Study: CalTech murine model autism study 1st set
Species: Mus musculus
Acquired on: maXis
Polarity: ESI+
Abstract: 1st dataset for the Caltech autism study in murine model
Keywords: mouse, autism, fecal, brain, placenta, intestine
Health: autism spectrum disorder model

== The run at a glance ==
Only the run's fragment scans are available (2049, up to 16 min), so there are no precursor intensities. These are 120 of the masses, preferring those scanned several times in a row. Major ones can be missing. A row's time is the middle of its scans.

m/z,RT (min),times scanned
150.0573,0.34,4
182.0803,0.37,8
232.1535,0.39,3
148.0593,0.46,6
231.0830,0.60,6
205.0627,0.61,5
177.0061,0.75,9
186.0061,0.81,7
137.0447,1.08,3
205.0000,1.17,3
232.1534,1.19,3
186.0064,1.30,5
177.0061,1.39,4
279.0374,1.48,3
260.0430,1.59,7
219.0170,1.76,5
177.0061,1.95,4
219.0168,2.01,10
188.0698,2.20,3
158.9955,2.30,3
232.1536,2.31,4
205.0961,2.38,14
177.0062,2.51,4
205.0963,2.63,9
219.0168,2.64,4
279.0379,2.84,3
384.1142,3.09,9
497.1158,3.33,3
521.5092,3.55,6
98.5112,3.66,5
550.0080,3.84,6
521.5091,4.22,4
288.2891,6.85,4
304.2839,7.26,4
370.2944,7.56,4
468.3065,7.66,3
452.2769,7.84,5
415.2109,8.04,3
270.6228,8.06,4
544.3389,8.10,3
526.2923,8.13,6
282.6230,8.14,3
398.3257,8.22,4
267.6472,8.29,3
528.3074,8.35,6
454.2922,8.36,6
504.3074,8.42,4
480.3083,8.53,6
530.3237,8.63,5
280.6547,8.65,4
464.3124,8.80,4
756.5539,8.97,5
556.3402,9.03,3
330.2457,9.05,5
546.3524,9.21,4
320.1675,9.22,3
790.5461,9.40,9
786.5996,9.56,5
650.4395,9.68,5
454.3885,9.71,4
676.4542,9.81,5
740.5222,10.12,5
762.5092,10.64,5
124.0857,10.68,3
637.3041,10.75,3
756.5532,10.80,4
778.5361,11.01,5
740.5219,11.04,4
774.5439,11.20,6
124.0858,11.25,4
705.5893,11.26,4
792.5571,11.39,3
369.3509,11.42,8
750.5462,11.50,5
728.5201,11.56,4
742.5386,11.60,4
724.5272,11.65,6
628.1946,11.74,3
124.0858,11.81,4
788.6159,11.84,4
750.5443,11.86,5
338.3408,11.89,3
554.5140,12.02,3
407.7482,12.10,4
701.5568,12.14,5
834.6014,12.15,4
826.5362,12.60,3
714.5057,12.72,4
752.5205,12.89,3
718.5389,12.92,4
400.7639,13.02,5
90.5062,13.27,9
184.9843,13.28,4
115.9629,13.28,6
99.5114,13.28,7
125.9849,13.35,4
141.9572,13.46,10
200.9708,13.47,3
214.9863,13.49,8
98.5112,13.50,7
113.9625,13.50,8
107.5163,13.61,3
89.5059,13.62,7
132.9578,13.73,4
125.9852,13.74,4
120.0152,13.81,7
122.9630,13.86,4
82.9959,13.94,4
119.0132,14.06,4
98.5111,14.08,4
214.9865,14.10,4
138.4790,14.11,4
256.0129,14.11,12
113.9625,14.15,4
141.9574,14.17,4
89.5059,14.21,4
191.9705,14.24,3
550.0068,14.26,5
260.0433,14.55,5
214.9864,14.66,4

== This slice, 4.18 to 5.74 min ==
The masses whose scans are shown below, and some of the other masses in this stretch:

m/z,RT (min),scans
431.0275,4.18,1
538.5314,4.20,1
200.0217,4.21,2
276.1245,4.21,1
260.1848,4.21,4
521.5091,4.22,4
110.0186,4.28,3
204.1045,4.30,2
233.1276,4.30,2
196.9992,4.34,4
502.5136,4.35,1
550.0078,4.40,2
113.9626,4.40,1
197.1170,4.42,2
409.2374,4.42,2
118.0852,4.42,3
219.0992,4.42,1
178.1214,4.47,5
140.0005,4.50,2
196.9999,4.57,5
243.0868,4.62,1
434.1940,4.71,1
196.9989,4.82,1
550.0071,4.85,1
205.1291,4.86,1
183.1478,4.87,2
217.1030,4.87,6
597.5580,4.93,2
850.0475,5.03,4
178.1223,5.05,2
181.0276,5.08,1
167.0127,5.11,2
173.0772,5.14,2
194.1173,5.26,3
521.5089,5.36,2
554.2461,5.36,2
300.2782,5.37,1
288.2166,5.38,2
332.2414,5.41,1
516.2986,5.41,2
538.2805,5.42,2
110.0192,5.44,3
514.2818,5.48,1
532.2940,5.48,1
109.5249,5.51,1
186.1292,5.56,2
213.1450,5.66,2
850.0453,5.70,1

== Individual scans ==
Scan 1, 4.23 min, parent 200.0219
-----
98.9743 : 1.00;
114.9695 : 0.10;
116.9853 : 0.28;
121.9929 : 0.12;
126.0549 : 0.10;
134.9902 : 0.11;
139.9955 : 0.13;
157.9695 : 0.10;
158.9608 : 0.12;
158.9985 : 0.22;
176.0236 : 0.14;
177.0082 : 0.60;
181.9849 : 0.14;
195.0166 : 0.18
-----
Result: Probably not a sample metabolite as such: calcium adduct ion, CaC6H10NO4+. This scan alone may not settle the call. Confidence 0.95.

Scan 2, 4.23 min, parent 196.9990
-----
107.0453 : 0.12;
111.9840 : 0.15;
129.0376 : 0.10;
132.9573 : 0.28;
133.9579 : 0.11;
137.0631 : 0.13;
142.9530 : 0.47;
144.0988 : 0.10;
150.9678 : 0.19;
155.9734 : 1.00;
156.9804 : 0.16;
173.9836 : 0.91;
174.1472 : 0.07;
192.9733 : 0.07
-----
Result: Reads as inorganic or metal-containing ion. Confidence 0.80.

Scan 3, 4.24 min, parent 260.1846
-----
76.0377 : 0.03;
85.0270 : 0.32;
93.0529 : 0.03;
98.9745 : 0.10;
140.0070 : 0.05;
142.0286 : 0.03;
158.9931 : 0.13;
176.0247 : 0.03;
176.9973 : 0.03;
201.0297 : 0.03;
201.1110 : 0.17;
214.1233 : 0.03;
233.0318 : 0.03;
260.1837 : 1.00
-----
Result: Ion formula probably C13H26NO4+. Confidence 0.74. Likely class: Fatty Acyls.
Peak assignments:
  m/z 85.0270 C4H5O2+
  m/z 201.1110 C10H17O4+
  m/z 260.1837 C13H26NO4+ (precursor)

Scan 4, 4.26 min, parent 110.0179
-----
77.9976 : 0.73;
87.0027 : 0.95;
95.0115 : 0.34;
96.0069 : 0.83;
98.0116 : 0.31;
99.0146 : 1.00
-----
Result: Probably not a sample metabolite as such: magnesium adduct ion, MgC2H7O2Na+. Confidence 0.81.

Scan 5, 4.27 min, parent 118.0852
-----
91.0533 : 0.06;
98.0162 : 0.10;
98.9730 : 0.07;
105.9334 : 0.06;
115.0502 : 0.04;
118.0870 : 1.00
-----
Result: Ion formula probably C5H12NO2+. This scan alone may not settle the call.

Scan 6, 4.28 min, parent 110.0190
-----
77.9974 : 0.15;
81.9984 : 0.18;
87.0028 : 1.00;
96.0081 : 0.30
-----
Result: Reads as inorganic or metal-containing ion. This scan alone may not settle the call. Confidence 0.80.

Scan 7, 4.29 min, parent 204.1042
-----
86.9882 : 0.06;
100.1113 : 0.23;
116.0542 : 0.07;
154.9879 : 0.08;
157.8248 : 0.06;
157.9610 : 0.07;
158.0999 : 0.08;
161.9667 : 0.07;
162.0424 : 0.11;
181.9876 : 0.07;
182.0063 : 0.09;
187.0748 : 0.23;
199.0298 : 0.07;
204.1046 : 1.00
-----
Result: Ion formula C9H18NO2S+; adduct and structure open. This scan alone may not settle the call.

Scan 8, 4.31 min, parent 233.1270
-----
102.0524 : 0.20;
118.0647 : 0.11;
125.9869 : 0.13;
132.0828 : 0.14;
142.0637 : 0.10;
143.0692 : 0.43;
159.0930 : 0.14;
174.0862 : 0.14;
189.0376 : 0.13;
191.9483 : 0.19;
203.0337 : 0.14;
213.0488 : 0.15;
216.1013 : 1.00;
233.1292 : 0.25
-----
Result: Ion formula C13H17N2O2+; adduct and structure open. This scan alone may not settle the call.

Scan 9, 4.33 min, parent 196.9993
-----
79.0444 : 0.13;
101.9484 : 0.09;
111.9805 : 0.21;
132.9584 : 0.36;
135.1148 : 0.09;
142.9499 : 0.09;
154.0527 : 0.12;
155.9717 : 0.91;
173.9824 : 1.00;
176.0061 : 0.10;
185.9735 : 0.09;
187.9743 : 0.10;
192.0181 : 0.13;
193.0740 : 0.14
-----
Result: Reads as inorganic or metal-containing ion. Confidence 0.80.

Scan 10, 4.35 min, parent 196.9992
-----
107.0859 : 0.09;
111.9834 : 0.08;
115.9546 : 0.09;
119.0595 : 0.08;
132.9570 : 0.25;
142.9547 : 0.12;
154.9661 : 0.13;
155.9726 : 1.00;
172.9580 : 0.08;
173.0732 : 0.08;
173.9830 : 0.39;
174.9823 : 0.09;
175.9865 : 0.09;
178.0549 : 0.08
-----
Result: Reads as inorganic or metal-containing ion. Confidence 0.80.

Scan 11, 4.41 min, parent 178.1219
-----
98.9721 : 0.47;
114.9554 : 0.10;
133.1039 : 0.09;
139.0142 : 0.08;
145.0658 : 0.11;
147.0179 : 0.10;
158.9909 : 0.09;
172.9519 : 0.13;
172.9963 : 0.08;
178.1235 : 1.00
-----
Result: Ion formula probably C11H16NO+. This scan alone may not settle the call.

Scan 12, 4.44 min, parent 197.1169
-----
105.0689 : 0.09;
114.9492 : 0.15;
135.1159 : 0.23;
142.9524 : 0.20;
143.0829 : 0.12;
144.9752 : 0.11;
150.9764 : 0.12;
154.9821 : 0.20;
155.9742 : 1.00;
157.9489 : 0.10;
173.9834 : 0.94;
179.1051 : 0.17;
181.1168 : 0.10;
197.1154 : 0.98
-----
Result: Likely formula C11H16O3 ([M+H]+, ion C11H17O3+). Much of the strong signal is not assigned to this ion.

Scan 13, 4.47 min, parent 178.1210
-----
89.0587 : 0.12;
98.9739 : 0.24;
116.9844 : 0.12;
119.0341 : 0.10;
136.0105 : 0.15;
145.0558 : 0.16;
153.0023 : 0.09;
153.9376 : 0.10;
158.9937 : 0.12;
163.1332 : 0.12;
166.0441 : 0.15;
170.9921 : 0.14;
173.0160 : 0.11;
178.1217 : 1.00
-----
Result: Ion formula probably C11H16NO+. This scan alone may not settle the call. Much of the strong signal is not assigned to this ion.

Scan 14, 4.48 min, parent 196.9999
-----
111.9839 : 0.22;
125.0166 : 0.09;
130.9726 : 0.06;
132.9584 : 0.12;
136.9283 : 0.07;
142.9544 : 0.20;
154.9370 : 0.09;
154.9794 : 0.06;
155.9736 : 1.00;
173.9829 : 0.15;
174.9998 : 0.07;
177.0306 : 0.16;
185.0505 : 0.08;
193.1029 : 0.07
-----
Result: Ion formula probably C7H5N2O3S+. This scan alone may not settle the call. Confidence 0.70.
Peak assignments:
  m/z 111.9839 C4H2NOS+
  m/z 125.0166 C5H5N2S+

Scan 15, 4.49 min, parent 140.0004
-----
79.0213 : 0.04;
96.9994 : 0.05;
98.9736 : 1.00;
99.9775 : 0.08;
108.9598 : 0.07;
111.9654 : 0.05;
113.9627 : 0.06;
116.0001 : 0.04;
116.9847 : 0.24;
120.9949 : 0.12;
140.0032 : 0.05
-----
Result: Reads as inorganic or metal-containing ion. Confidence 0.80.

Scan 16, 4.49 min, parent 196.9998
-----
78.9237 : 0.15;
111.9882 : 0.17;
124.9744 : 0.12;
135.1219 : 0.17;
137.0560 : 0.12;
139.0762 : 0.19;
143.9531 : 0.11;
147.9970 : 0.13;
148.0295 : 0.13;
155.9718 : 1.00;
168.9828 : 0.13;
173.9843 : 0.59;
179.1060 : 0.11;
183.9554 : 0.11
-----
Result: Ion formula probably C7H5N2O3S+. This scan alone may not settle the call. Much of the strong signal is not assigned to this ion.

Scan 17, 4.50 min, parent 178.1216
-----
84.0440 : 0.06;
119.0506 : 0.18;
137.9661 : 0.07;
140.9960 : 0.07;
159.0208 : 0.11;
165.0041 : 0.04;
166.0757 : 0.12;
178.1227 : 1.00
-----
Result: Ion formula C11H16NO+; adduct and structure open. This scan alone may not settle the call.

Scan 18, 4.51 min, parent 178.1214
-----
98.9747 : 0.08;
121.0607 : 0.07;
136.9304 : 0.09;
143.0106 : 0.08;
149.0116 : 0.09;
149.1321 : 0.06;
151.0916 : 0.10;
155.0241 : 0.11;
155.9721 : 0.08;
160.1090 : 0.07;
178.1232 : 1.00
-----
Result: Ion formula probably C11H16NO+. This scan alone may not settle the call.

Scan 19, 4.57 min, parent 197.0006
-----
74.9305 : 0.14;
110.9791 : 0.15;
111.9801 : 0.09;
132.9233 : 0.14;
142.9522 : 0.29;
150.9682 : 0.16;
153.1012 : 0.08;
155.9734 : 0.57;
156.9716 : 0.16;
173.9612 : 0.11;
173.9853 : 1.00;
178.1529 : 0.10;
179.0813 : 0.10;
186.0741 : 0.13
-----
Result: Reads as inorganic or metal-containing ion. Confidence 0.80.

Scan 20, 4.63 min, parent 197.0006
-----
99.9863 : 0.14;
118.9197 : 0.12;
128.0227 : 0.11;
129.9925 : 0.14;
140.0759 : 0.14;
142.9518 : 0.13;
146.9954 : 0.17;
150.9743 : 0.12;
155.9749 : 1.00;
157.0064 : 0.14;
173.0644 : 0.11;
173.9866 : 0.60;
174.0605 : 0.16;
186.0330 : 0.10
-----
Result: Ion formula probably C7H5N2O3S+. This scan alone may not settle the call.

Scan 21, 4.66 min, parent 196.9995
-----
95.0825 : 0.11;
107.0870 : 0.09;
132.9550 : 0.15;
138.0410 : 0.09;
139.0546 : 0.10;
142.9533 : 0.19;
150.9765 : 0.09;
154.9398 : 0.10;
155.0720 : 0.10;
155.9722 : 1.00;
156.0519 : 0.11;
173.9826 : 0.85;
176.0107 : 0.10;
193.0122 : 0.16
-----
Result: Reads as inorganic or metal-containing ion. Confidence 0.80.

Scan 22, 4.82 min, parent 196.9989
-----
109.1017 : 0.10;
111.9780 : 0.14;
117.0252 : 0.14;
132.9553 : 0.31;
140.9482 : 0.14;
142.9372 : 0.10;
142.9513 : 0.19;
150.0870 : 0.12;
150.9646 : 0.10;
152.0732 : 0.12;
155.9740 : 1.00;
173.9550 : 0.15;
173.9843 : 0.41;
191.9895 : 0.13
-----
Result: Reads as inorganic or metal-containing ion. This scan alone may not settle the call. Confidence 0.65.

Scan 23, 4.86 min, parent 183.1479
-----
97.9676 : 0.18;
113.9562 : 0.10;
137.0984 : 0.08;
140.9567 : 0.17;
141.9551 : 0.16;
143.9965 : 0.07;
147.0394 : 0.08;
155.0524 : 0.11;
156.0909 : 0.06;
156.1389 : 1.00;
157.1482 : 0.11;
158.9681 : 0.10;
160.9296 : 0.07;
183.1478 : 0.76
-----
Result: Likely formula C10H18N2O ([M+H]+, ion C10H19N2O+). This scan alone may not settle the call. Confidence 0.85.
Peak assignments:
  m/z 156.1389 C9H18NO+
  m/z 183.1478 C10H19N2O+ (precursor)

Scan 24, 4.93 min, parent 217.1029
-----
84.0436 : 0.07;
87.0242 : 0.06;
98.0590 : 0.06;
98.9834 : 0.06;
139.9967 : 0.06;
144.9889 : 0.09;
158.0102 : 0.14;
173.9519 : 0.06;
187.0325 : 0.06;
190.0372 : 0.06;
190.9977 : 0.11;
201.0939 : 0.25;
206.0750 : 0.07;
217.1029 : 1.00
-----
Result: No annotation.

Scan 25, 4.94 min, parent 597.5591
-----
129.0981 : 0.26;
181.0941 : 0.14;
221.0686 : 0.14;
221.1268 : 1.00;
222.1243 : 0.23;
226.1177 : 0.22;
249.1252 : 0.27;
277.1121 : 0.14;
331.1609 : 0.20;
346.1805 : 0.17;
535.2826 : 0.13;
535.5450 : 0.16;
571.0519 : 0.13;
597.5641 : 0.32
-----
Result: Candidate ion formulas, none certain: C36H73N2O4+ 0.09.

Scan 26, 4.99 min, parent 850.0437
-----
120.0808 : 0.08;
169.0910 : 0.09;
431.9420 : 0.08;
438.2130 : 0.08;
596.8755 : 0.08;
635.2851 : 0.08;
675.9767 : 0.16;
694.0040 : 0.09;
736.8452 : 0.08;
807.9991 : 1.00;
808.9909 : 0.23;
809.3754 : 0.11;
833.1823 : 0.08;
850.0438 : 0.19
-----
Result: Losses from the precursor: C3H6 to 807.9991.

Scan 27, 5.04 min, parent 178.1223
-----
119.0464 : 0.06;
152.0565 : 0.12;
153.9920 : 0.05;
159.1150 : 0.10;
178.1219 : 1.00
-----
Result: Ion formula probably C11H16NO+.

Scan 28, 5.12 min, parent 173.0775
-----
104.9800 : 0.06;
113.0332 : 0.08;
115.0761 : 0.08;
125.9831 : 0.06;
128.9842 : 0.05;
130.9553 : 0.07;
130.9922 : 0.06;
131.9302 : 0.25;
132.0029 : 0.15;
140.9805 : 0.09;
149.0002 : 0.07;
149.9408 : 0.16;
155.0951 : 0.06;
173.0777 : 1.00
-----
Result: No annotation.

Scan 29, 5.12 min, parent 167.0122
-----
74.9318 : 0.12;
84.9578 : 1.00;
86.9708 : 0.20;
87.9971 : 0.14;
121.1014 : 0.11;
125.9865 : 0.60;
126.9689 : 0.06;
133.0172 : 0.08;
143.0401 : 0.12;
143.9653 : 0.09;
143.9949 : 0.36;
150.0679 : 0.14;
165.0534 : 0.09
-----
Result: Reads as inorganic or metal-containing ion. Confidence 0.80.

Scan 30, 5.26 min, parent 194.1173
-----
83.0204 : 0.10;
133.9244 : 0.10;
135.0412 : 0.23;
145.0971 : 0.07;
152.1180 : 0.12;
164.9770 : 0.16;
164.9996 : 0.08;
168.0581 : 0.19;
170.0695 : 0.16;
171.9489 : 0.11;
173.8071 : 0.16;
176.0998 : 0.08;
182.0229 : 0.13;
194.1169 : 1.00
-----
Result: Ion formula probably C11H16NO2+. Much of the strong signal is not assigned to this ion.

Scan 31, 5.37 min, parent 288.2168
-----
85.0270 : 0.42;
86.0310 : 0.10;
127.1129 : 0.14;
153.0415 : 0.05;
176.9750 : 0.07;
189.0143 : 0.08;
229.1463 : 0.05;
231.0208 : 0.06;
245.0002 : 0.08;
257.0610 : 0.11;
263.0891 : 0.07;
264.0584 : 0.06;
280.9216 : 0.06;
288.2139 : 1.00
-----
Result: Ion formula C15H30NO4+; adduct and structure open.

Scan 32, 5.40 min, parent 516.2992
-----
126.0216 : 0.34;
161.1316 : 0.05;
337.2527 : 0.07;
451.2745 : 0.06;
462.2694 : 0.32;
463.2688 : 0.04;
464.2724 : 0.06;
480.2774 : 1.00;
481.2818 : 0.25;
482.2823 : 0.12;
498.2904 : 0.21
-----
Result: [M+H]+ of C26H45NO7S: taurohyocholic acid, CC(CCC(=O)NCCS(=O)(=O)O)C1CCC2C3C(O)C(O)C4CC(O)CCC4(C)C3CCC12C, or an isomer much like it. Confidence 0.93. Likely class: Steroids and steroid derivatives.
Ranked candidates for C26H45NO7S [M+H]+:
  taurohyocholic acid, CC(CCC(=O)NCCS(=O)(=O)O)C1CCC2C3C(O)C(O)C4CC(O)CCC4(C)C3CCC12C 34%
  CC(CCC(=O)NCCS(=O)(=O)O)C1CCC2C3CC(O)C4CC(O)CCC4(C)C3CC(O)C12C 7%
  CC(CCC(=O)NCCS(=O)(=O)O)C1CCC2C3(O)CCC4CC(O)CCC4(C)C3CC(O)C12C 5%
  something else 54%
Peak assignments:
  m/z 126.0216 C2H8NO3S+
  m/z 161.1316 C12H17+
  m/z 463.2688 C23H43O7S+
  m/z 480.2774 C26H42NO5S+

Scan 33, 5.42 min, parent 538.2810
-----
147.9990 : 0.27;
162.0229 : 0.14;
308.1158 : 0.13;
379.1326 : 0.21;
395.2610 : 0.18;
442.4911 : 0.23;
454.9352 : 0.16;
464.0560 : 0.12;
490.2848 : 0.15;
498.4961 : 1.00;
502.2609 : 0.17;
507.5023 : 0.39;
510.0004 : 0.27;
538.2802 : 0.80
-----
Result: Comes out with scan 32, and the two masses fit one molecule, C26H45NO7S, as [M+H]+ there and [M+Na]+ here. So this ion is probably C26H45NNaO7S+.

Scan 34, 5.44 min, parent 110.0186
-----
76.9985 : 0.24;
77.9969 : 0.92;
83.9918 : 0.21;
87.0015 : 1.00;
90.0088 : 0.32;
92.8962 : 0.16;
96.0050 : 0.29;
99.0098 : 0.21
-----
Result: Reads as inorganic or metal-containing ion. This scan alone may not settle the call. Confidence 0.79.

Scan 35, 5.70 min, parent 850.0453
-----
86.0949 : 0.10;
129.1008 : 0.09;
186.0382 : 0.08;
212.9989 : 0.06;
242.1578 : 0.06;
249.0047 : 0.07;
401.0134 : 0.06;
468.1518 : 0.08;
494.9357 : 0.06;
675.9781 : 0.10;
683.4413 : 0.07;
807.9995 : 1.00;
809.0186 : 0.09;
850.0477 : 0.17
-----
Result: Losses from the precursor: C3H6 to 807.9995.

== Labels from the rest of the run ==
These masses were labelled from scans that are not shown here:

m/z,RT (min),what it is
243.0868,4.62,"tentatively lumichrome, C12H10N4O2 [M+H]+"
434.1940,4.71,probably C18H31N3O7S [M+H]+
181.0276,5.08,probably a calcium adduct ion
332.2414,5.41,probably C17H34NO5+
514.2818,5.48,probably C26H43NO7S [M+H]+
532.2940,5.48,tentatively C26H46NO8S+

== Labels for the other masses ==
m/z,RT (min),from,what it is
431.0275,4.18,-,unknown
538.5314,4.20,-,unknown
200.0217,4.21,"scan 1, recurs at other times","probably a calcium adduct ion (perhaps background, or a peak's tail)"
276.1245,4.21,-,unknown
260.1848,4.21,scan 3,tentatively C13H26NO4+
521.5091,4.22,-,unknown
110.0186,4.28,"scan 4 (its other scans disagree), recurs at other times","probably a magnesium adduct ion (perhaps background, or a peak's tail)"
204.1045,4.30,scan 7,probably C9H18NO2S+
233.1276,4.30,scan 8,probably C13H17N2O2+
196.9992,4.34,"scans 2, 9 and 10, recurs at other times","probably an inorganic or metal-containing ion (perhaps background, or a peak's tail)"
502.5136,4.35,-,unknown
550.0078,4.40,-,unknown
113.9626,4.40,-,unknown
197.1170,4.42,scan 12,probably C11H16O3 [M+H]+ (the spectrum may be mixed)
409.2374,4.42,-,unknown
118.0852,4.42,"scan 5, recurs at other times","tentatively C5H12NO2+ (perhaps background, or a peak's tail)"
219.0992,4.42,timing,probably [M+Na]+ of the molecule that gives 197.1170 (C11H16O3)
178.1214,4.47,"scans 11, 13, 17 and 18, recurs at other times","tentatively C11H16NO+ (perhaps background, or a peak's tail)"
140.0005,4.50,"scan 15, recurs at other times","probably an inorganic or metal-containing ion (perhaps background, or a peak's tail)"
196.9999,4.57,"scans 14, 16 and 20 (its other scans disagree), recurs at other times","tentatively C7H5N2O3S+ (perhaps background, or a peak's tail)"
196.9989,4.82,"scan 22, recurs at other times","probably an inorganic or metal-containing ion (perhaps background, or a peak's tail)"
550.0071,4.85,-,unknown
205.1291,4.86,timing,probably [M+Na]+ of the molecule that gives 183.1478 (C10H18N2O)
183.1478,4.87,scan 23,probably C10H18N2O [M+H]+
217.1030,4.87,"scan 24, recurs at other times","unknown (perhaps background, or a peak's tail)"
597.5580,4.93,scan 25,unknown
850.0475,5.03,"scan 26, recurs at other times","unknown (perhaps background, or a peak's tail)"
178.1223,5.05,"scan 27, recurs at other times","tentatively C11H16NO+ (perhaps background, or a peak's tail)"
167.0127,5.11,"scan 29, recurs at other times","probably an inorganic or metal-containing ion (perhaps background, or a peak's tail)"
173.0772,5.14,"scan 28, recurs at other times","unknown (perhaps background, or a peak's tail)"
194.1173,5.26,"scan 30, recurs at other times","tentatively C11H16NO2+ (the spectrum may be mixed) (perhaps background, or a peak's tail)"
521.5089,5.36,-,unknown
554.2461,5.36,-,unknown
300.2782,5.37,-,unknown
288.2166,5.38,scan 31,probably C15H30NO4+
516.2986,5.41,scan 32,"taurohyocholic acid or an isomer, C26H45NO7S [M+H]+"
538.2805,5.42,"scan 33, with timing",probably [M+Na]+ of the molecule that gives 516.2986 (taurohyocholic acid or an isomer)
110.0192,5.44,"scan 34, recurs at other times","probably an inorganic or metal-containing ion (perhaps background, or a peak's tail)"
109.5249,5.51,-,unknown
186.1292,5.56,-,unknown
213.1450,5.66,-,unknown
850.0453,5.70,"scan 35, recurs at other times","unknown (perhaps background, or a peak's tail)"

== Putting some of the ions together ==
- At 4.42 min, 2 masses probably come from one molecule, C11H16O3: 197.1170 [M+H]+ and 219.0992 [M+Na]+.
- At 4.87 min, 2 masses probably come from one molecule, C10H18N2O: 183.1478 [M+H]+ and 205.1291 [M+Na]+.
- At 5.41 min, 2 masses probably come from one molecule, taurohyocholic acid or an isomer (C26H45NO7S): 516.2986 [M+H]+ and 538.2805 [M+Na]+.